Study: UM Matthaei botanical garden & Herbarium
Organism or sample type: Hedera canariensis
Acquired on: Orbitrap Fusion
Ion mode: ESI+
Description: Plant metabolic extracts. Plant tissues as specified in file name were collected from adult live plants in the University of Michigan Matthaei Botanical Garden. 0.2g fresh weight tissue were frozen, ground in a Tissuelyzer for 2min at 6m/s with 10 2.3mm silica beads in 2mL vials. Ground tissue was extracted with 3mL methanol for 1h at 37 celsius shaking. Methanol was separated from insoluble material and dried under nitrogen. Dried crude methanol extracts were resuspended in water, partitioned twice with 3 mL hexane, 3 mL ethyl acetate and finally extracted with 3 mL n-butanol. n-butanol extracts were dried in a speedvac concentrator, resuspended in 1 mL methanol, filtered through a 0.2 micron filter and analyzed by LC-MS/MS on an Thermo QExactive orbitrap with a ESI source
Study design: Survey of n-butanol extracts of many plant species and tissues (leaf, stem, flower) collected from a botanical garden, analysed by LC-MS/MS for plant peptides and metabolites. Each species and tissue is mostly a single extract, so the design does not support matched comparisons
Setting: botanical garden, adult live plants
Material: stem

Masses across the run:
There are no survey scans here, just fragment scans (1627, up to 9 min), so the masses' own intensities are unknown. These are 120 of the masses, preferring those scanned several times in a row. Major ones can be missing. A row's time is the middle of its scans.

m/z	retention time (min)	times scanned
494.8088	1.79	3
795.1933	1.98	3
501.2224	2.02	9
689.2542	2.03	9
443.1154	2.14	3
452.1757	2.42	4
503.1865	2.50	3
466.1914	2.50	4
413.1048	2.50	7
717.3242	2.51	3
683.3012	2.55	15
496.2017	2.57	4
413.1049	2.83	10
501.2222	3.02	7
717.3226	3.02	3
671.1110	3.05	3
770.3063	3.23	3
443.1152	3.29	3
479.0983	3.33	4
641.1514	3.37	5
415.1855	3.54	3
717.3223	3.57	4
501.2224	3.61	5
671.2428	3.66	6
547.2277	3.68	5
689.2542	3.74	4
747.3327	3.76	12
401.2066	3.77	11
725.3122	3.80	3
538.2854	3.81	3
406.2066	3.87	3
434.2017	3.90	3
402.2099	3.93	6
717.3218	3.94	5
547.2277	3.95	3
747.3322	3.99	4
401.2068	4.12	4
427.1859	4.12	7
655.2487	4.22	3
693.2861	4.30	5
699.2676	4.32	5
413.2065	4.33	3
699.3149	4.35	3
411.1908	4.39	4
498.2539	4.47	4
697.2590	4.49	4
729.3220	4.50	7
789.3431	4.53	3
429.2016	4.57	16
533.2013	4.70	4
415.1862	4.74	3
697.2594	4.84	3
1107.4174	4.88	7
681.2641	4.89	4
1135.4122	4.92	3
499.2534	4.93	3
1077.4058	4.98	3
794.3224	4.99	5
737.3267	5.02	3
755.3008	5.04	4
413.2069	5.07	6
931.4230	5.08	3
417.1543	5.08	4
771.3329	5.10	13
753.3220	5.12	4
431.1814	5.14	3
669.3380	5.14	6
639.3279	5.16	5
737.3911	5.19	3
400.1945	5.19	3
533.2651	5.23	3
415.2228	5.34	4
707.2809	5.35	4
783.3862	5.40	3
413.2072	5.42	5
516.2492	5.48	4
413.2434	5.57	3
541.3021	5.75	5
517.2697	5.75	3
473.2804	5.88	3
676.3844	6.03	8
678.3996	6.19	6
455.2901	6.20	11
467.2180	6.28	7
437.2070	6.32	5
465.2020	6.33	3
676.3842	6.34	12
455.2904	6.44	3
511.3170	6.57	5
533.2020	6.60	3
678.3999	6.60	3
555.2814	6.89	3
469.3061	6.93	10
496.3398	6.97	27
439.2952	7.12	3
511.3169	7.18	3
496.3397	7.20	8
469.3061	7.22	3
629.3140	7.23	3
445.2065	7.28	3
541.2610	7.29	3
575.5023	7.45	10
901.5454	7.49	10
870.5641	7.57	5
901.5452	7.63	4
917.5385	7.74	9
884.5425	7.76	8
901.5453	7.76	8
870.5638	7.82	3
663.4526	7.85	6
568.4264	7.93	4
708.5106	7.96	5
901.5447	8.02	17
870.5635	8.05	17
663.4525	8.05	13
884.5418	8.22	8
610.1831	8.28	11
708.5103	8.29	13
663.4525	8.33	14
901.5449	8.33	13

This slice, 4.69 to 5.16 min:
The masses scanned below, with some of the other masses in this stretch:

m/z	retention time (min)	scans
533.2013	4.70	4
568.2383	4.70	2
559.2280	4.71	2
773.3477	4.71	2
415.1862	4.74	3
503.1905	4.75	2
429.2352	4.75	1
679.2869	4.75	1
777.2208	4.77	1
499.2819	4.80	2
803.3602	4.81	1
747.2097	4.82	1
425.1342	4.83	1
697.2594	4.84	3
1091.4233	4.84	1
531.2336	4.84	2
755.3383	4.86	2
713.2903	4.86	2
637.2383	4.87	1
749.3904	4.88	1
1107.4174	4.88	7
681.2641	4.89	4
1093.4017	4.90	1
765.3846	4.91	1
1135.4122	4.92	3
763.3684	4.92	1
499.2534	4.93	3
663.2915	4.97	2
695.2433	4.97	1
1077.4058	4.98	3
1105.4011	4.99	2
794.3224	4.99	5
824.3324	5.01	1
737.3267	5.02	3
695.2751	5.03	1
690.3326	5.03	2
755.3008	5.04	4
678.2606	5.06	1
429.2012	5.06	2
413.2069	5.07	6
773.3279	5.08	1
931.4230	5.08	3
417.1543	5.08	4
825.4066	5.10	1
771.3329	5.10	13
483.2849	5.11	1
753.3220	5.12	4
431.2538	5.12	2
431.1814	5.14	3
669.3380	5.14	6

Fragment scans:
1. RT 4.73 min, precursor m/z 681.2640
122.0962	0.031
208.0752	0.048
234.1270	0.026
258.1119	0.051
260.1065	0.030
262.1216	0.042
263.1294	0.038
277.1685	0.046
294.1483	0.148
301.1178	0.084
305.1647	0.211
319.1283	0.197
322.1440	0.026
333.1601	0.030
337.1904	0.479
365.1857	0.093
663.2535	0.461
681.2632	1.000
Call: Neutral losses: H2O to 663.2535. Candidate ion formulas, none certain: C35H41N2O12+, score 0.66. Top candidate: [M+H]+ of C35H40N2O12. Assuming C35H41N2O12+: fragments: 663.2535 C35H39N2O11+, 365.1857 C22H25N2O3+, 337.1904 C21H25N2O2+, 333.1601 C21H21N2O2+, 322.1440 C20H20NO3+, 319.1283 C16H19N2O5+, 305.1647 C20H21N2O+, 301.1178 C16H17N2O4+, 294.1483 C19H20NO2+, 262.1216 C18H16NO+, 260.1065 C18H14NO+, 258.1119 C15H16NO3+, 234.1270 C17H16N+, 208.0752 C14H10NO+, 122.0962 C8H12N+.

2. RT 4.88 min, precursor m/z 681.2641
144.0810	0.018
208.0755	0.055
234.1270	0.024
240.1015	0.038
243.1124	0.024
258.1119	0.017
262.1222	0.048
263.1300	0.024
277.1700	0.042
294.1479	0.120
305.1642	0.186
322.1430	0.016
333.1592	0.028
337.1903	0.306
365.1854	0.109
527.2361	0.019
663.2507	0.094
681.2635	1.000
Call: Candidate ion formulas, none certain: C35H41N2O12+, score 0.64. Top candidate: [M+H]+ of C35H40N2O12. Assuming C35H41N2O12+: assigned ions: 365.1854 C22H25N2O3+, 337.1903 C21H25N2O2+, 333.1592 C21H21N2O2+, 322.1430 C20H20NO3+, 305.1642 C20H21N2O+, 294.1479 C19H20NO2+, 277.1700 C19H21N2+, 262.1222 C18H16NO+, 258.1119 C15H16NO3+, 243.1124 C14H15N2O2+, 240.1015 C15H14NO2+, 234.1270 C17H16N+, 208.0755 C14H10NO+, 144.0810 C10H10N+.

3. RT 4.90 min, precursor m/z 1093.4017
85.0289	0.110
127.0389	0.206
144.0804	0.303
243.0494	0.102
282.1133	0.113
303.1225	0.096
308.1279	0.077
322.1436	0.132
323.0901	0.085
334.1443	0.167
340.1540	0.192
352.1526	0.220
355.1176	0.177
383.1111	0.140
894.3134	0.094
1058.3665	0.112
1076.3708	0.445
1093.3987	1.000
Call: Neutral losses: H2O + NH3 to 1058.3665. Small ions: 144.0804 C10H10N+, 127.0389 C6H7O3+.

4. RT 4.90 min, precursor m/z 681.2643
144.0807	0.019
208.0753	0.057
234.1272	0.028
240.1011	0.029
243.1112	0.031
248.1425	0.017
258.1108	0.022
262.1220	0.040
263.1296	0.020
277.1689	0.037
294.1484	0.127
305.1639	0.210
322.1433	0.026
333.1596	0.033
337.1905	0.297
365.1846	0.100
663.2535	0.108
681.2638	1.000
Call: Neutral losses: H2O to 663.2535. Small ions: 144.0807 C10H10N+. Candidate ion formulas, none certain: C36H45N2O7S2+, score 0.11.

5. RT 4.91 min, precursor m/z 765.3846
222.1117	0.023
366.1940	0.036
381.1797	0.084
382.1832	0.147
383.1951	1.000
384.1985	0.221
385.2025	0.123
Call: Best ion formula, uncertain: C44H53N4O8+.
Annotated peaks:
  381.1797: C22H25N2O4+
  382.1832: C17H26N4O6+•
  383.1951: C22H27N2O4+

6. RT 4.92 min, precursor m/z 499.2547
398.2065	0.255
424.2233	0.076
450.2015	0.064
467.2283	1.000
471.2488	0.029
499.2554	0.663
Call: Neutral losses: CH4O to 467.2283. Candidate ion formulas, none certain: C26H35N4O6+, score 0.13.

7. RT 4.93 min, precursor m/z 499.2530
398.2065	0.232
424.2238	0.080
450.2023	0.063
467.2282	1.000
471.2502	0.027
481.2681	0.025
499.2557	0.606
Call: Best ion formula, uncertain: C25H39O10+. Another ion of the same compound would help confirm this.
Annotated peaks:
  467.2282: C24H35O9+
  499.2557: C25H39O10+ (precursor)

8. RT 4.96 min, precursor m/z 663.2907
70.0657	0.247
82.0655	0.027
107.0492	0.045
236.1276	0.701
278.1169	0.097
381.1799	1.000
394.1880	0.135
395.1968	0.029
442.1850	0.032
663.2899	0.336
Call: Candidate ion formulas, none certain: C36H43N2O10+, score 0.22.

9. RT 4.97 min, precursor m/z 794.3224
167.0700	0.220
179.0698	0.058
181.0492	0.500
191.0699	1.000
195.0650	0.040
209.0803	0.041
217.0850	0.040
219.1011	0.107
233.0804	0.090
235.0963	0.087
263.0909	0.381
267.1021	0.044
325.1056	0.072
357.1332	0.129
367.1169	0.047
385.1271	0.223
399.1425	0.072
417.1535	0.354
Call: C38H52NO17+; most likely C38H48O17 as [M+NH4]+. No structure assigned.
Annotated peaks:
  167.0700: C9H11O3+
  179.0698: C10H11O3+
  181.0492: C9H9O4+
  191.0699: C11H11O3+
  209.0803: C11H13O4+
  217.0850: C13H13O3+
  219.1011: C13H15O3+
  233.0804: C13H13O4+
  235.0963: C13H15O4+
  263.0909: C14H15O5+
  267.1021: C17H15O3+
  357.1332: C20H21O6+
  367.1169: C21H19O6+
  385.1271: C21H21O7+
  399.1425: C22H23O7+
  417.1535: C22H25O8+

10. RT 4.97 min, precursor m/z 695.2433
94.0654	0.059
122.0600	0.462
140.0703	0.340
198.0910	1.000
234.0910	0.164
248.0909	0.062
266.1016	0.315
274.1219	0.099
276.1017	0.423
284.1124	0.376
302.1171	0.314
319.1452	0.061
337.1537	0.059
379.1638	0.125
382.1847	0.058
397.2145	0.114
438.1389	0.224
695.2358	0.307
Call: Small ions: 140.0703 C7H10NO2+, 122.0600 C7H8NO+, 94.0654 C6H8N+. Candidate ion formulas, none certain: C35H39N2O13+, score 0.32; C27H43N4O15S+, score 0.19.

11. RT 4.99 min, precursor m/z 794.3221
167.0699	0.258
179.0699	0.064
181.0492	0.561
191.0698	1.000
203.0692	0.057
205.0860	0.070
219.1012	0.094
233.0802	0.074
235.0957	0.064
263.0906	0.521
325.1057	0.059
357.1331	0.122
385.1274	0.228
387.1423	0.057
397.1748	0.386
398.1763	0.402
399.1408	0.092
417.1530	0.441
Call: C38H52NO17+; most likely C38H48O17 as [M+NH4]+. No structure assigned.
Annotated peaks:
  167.0699: C9H11O3+
  179.0699: C10H11O3+
  181.0492: C9H9O4+
  191.0698: C11H11O3+
  203.0692: C12H11O3+
  205.0860: C12H13O3+
  219.1012: C13H15O3+
  233.0802: C13H13O4+
  235.0957: C13H15O4+
  263.0906: C14H15O5+
  325.1057: C19H17O5+
  357.1331: C20H21O6+
  385.1274: C21H21O7+
  387.1423: C21H23O7+
  417.1530: C22H25O8+

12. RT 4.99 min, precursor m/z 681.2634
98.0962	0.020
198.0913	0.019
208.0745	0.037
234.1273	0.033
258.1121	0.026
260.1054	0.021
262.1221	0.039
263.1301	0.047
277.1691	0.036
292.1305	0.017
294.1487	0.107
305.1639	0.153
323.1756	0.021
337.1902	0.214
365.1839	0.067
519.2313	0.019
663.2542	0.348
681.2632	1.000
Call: Neutral losses: H2O to 663.2542. Small ions: 98.0962 C6H12N+.

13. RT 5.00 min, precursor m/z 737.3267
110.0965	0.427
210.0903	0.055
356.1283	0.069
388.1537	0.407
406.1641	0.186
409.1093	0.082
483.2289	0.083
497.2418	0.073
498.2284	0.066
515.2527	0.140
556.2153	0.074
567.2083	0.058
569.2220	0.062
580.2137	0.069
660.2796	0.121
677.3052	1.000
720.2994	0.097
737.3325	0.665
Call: Neutral losses: C2H4O2 to 677.3052. Small ions: 110.0965 C7H12N+.

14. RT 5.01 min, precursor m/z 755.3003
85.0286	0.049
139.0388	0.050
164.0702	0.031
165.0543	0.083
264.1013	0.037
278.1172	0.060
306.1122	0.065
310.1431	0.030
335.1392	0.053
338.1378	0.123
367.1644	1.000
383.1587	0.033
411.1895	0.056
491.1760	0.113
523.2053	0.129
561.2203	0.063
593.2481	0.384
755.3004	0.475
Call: Best ion formula, uncertain: C38H47N2O14+.
Annotated peaks:
  85.0286: C4H5O2+
  139.0388: C7H7O3+
  165.0543: C9H9O3+
  278.1172: C18H16NO2+
  306.1122: C19H16NO3+
  335.1392: C20H19N2O3+
  338.1378: C20H20NO4+
  367.1644: C21H23N2O4+
  491.1760: C21H31O13+
  523.2053: C25H33NO11+•
  593.2481: C32H37N2O9+
  755.3004: C38H47N2O14+ (precursor)

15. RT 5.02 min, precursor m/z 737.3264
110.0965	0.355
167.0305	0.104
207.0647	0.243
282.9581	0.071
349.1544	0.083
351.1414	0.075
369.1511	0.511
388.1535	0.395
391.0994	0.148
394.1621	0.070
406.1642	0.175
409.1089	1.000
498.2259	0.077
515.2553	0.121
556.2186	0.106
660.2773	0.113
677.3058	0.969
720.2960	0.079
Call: Neutral losses: C2H4O2 to 677.3058. Small ions: 110.0965 C7H12N+.

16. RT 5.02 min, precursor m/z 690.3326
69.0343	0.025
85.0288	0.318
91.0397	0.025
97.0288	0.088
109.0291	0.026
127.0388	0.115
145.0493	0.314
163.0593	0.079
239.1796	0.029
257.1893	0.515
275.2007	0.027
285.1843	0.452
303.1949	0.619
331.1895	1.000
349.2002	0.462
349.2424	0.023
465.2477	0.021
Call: C32H52NO15+; most likely C32H48O15 as [M+NH4]+. No structure assigned.
Annotated peaks:
  85.0288: C4H5O2+
  97.0288: C5H5O2+
  127.0388: C6H7O3+
  145.0493: C6H9O4+
  163.0593: C6H11O5+
  257.1893: C18H25O+
  285.1843: C19H25O2+
  303.1949: C19H27O3+
  331.1895: C20H27O4+
  349.2002: C20H29O5+

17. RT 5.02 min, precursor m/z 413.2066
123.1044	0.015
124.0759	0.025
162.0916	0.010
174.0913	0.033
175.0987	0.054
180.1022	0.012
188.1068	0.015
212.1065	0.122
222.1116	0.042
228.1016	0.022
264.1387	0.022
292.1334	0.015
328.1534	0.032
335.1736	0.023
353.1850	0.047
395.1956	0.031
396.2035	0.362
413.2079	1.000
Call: C23H29N2O5+; most likely C23H28N2O5 as [M+H]+. No structure assigned.
Annotated peaks:
  124.0759: C7H10NO+
  174.0913: C11H12NO+
  175.0987: C11H13NO+•
  188.1068: C12H14NO+
  212.1065: C14H14NO+
  222.1116: C12H16NO3+
  228.1016: C14H14NO2+
  264.1387: C18H18NO+
  292.1334: C19H18NO2+
  328.1534: C19H22NO4+
  353.1850: C21H25N2O3+
  395.1956: C23H27N2O4+
  396.2035: C23H28N2O4+•
  413.2079: C23H29N2O5+ (precursor)

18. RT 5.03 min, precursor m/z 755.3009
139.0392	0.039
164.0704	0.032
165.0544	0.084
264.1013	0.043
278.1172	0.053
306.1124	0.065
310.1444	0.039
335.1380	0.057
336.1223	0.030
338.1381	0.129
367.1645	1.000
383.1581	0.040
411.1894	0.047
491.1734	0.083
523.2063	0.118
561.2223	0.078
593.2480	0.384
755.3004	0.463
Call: Best ion formula, uncertain: C38H47N2O14+.
Annotated peaks:
  165.0544: C9H9O3+
  264.1013: C17H14NO2+
  278.1172: C18H16NO2+
  306.1124: C19H16NO3+
  335.1380: C20H19N2O3+
  338.1381: C20H20NO4+
  367.1645: C21H23N2O4+
  523.2063: C28H31N2O8+
  561.2223: C31H33N2O8+
  593.2480: C32H37N2O9+
  755.3004: C38H47N2O14+ (precursor)

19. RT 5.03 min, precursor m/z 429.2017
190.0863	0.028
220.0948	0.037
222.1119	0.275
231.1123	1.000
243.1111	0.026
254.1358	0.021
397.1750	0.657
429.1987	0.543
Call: Neutral losses: CH4O to 397.1750.

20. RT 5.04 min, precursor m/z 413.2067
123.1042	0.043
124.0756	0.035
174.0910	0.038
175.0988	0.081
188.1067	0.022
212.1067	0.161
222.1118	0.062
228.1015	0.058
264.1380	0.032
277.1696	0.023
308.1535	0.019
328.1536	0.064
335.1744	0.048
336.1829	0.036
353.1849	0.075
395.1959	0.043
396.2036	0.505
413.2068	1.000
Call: Ion formula C23H29N2O5+; adduct and structure open.
Annotated peaks:
  124.0756: C7H10NO+
  174.0910: C11H12NO+
  175.0988: C11H13NO+•
  188.1067: C12H14NO+
  212.1067: C14H14NO+
  222.1118: C12H16NO3+
  228.1015: C14H14NO2+
  264.1380: C18H18NO+
  277.1696: C19H21N2+
  328.1536: C19H22NO4+
  335.1744: C21H23N2O2+
  353.1849: C21H25N2O3+
  395.1959: C23H27N2O4+
  396.2036: C23H28N2O4+•
  413.2068: C23H29N2O5+ (precursor)

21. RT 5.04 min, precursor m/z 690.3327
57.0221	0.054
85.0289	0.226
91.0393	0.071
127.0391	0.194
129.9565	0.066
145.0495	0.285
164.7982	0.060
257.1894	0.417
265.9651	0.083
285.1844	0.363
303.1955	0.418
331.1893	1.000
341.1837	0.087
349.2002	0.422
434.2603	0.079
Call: C32H52NO15+; most likely C32H48O15 as [M+NH4]+. No structure assigned.
Annotated peaks:
  85.0289: C4H5O2+
  91.0393: C3H7O3+
  127.0391: C6H7O3+
  145.0495: C6H9O4+
  257.1894: C18H25O+
  285.1844: C19H25O2+
  303.1955: C19H27O3+
  331.1893: C20H27O4+
  349.2002: C20H29O5+

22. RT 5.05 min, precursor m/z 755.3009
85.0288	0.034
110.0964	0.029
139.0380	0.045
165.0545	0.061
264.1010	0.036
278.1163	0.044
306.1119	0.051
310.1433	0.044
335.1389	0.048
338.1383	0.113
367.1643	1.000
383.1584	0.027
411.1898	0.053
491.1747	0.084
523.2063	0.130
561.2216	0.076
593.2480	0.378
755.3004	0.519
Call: Best ion formula, uncertain: C38H47N2O14+.
Annotated peaks:
  139.0380: C7H7O3+
  165.0545: C9H9O3+
  278.1163: C18H16NO2+
  306.1119: C19H16NO3+
  310.1433: C19H20NO3+
  335.1389: C20H19N2O3+
  338.1383: C20H20NO4+
  367.1643: C21H23N2O4+
  411.1898: C23H27N2O5+
  491.1747: C21H31O13+
  523.2063: C28H31N2O8+
  561.2216: C31H33N2O8+
  593.2480: C32H37N2O9+
  755.3004: C38H47N2O14+ (precursor)

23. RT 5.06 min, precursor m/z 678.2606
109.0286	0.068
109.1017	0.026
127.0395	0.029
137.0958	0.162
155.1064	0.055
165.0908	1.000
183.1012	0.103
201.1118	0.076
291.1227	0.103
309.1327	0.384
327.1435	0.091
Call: Small ions: 165.0908 C10H13O2+, 155.1064 C9H15O2+, 137.0958 C9H13O+, 109.0286 C6H5O2+. Candidate ion formulas, none certain: C29H44NO17+, score 0.44.

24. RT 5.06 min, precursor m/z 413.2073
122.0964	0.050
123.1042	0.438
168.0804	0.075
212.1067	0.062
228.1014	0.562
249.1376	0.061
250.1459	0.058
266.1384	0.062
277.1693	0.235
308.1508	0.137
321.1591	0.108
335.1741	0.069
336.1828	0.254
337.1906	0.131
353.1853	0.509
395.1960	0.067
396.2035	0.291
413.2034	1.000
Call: Neutral losses: H2O to 395.1960, C2H4O2 to 353.1853. Small ions: 122.0964 C8H12N+. Candidate ion formulas, none certain: C23H29N2O5+, score 0.40.

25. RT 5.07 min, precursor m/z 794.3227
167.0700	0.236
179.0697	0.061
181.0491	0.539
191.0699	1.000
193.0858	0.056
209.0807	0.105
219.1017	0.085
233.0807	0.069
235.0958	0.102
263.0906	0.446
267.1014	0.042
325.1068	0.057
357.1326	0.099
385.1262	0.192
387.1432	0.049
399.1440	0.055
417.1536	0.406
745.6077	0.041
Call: C38H52NO17+; most likely C38H48O17 as [M+NH4]+. No structure assigned. Class: Lignan glycosides.
Annotated peaks:
  167.0700: C9H11O3+
  179.0697: C10H11O3+
  181.0491: C9H9O4+
  191.0699: C11H11O3+
  193.0858: C11H13O3+
  209.0807: C11H13O4+
  219.1017: C13H15O3+
  233.0807: C13H13O4+
  235.0958: C13H15O4+
  263.0906: C14H15O5+
  267.1014: C17H15O3+
  325.1068: C19H17O5+
  357.1326: C20H21O6+
  387.1432: C21H23O7+
  399.1440: C22H23O7+
  417.1536: C22H25O8+

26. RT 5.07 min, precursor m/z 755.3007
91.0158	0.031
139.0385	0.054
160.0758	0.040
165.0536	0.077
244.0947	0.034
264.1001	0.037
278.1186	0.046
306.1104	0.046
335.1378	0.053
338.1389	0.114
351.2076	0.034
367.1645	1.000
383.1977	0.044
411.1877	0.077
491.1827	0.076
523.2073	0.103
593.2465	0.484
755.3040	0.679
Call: Best ion formula, uncertain: C38H47N2O14+.
Annotated peaks:
  139.0385: C7H7O3+
  165.0536: C9H9O3+
  335.1378: C20H19N2O3+
  338.1389: C20H20NO4+
  367.1645: C21H23N2O4+
  523.2073: C28H31N2O8+
  593.2465: C29H39NO12+•
  755.3040: C38H47N2O14+ (precursor)

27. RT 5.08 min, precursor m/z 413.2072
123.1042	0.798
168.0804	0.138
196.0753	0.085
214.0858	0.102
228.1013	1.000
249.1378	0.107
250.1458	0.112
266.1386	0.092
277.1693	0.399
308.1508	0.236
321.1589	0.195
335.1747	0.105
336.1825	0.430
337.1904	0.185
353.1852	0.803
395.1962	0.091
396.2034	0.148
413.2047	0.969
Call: C23H29N2O5+; most likely C23H28N2O5 as [M+H]+. No structure assigned.
Candidates for C23H28N2O5 [M+H]+, with the chance of each:
  CC=C1C[N+]2([O-])CCc3c([nH]c4ccccc34)C(COC(C)=O)(C(=O)OC)C1CC2 (in silico) 0.12
  none of these 0.88
Annotated peaks:
  168.0804: C12H10N+
  196.0753: C13H10NO+
  214.0858: C13H12NO2+
  228.1013: C14H14NO2+
  249.1378: C17H17N2+
  250.1458: C17H18N2+•
  266.1386: C14H20NO4+
  277.1693: C19H21N2+
  308.1508: C19H20N2O2+•
  321.1589: C20H21N2O2+
  335.1747: C21H23N2O2+
  336.1825: C21H24N2O2+•
  337.1904: C21H25N2O2+
  353.1852: C21H25N2O3+
  395.1962: C23H27N2O4+
  396.2034: C23H28N2O4+•
  413.2047: C23H29N2O5+ (precursor)

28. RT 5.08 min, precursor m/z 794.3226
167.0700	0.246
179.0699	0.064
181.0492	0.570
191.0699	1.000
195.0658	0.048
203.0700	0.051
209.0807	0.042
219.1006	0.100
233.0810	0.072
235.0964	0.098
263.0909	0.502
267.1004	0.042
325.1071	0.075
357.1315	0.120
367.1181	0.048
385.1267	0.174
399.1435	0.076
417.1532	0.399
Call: C38H52NO17+; most likely C38H48O17 as [M+NH4]+. No structure assigned.
Annotated peaks:
  167.0700: C9H11O3+
  179.0699: C10H11O3+
  181.0492: C9H9O4+
  191.0699: C11H11O3+
  195.0658: C10H11O4+
  203.0700: C12H11O3+
  209.0807: C11H13O4+
  219.1006: C13H15O3+
  233.0810: C13H13O4+
  235.0964: C13H15O4+
  263.0909: C14H15O5+
  267.1004: C17H15O3+
  325.1071: C19H17O5+
  367.1181: C21H19O6+
  385.1267: C21H21O7+
  399.1435: C22H23O7+
  417.1532: C22H25O8+

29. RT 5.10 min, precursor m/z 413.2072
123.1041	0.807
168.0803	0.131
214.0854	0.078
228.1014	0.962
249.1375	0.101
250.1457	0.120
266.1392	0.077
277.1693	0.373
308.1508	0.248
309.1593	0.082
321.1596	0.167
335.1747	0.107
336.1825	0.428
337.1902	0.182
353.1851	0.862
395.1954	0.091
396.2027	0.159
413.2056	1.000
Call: C23H29N2O5+; most likely C23H28N2O5 as [M+H]+. No structure assigned.
Candidates for C23H28N2O5 [M+H]+, with the chance of each:
  CC=C1C[N+]2([O-])CCc3c([nH]c4ccccc34)C(COC(C)=O)(C(=O)OC)C1CC2 (in silico) 0.12
  none of these 0.88
Annotated peaks:
  168.0803: C12H10N+
  214.0854: C13H12NO2+
  228.1014: C14H14NO2+
  249.1375: C17H17N2+
  250.1457: C17H18N2+•
  266.1392: C14H20NO4+
  277.1693: C19H21N2+
  308.1508: C19H20N2O2+•
  309.1593: C19H21N2O2+
  321.1596: C20H21N2O2+
  335.1747: C21H23N2O2+
  336.1825: C21H24N2O2+•
  337.1902: C21H25N2O2+
  353.1851: C21H25N2O3+
  395.1954: C23H27N2O4+
  413.2056: C23H29N2O5+ (precursor)

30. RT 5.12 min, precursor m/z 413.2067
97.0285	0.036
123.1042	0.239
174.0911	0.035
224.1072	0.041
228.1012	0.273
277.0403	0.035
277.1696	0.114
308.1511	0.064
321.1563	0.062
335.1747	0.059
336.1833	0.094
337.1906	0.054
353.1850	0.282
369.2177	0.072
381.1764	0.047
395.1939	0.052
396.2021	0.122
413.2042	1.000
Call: Ion formula C23H29N2O5+; adduct and structure open.
Annotated peaks:
  97.0285: C5H5O2+
  174.0911: C11H12NO+
  224.1072: C15H14NO+
  228.1012: C14H14NO2+
  277.1696: C19H21N2+
  308.1511: C19H20N2O2+•
  321.1563: C17H23NO5+•
  335.1747: C21H23N2O2+
  336.1833: C21H24N2O2+•
  337.1906: C21H25N2O2+
  353.1850: C21H25N2O3+
  369.2177: C22H29N2O3+
  413.2042: C23H29N2O5+ (precursor)

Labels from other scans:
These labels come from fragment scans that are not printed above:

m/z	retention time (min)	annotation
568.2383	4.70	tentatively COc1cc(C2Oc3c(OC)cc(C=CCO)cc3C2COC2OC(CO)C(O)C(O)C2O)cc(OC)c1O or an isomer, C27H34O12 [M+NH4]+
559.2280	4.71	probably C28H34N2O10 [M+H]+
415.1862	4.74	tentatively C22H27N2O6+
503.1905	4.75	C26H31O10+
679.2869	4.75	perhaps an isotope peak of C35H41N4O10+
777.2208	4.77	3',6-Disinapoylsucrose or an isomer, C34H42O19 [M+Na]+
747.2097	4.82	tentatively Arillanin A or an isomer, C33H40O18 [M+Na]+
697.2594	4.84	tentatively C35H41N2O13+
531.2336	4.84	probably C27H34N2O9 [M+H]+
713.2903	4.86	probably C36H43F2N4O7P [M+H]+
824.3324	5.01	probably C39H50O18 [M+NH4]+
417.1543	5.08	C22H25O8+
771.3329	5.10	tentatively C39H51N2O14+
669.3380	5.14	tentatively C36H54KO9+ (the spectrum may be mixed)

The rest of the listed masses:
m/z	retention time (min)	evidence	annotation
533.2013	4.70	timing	probably [M+H-H2O]+ of the molecule that gives 568.2383 (C27H34O12)
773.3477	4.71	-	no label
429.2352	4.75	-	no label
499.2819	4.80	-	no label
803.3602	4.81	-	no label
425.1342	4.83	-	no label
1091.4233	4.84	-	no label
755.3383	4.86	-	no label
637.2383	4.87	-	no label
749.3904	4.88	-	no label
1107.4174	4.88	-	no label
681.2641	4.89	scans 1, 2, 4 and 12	no label
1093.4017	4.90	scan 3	no label
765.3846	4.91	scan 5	tentatively C44H53N4O8+
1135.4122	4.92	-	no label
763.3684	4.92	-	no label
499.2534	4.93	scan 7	tentatively C25H39O10+
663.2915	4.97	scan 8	no label
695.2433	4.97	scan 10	no label
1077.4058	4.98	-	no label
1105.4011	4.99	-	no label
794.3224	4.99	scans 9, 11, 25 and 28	probably C38H48O17 [M+NH4]+
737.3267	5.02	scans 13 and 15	no label
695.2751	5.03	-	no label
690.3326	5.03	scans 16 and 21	probably C32H48O15 [M+NH4]+
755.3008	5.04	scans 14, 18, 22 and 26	tentatively C38H47N2O14+
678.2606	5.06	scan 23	no label
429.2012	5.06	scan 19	no label
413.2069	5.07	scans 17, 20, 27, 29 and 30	probably C23H28N2O5 [M+H]+
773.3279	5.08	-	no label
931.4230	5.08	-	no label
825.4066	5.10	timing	probably [2M+H]+ of the molecule that gives 413.2069 (C23H28N2O5)
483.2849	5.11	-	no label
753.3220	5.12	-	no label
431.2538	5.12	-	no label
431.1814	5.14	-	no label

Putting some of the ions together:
- At 4.70 min, 2 masses probably come from one molecule, tentatively COc1cc(C2Oc3c(OC)cc(C=CCO)cc3C2COC2OC(CO)C(O)C(O)C2O)cc(OC)c1O or an isomer (C27H34O12): 568.2383 [M+NH4]+ and 533.2013 [M+H-H2O]+.
- At 5.07 min, 2 masses probably come from one molecule, C23H28N2O5: 413.2069 [M+H]+ and 825.4066 [2M+H]+.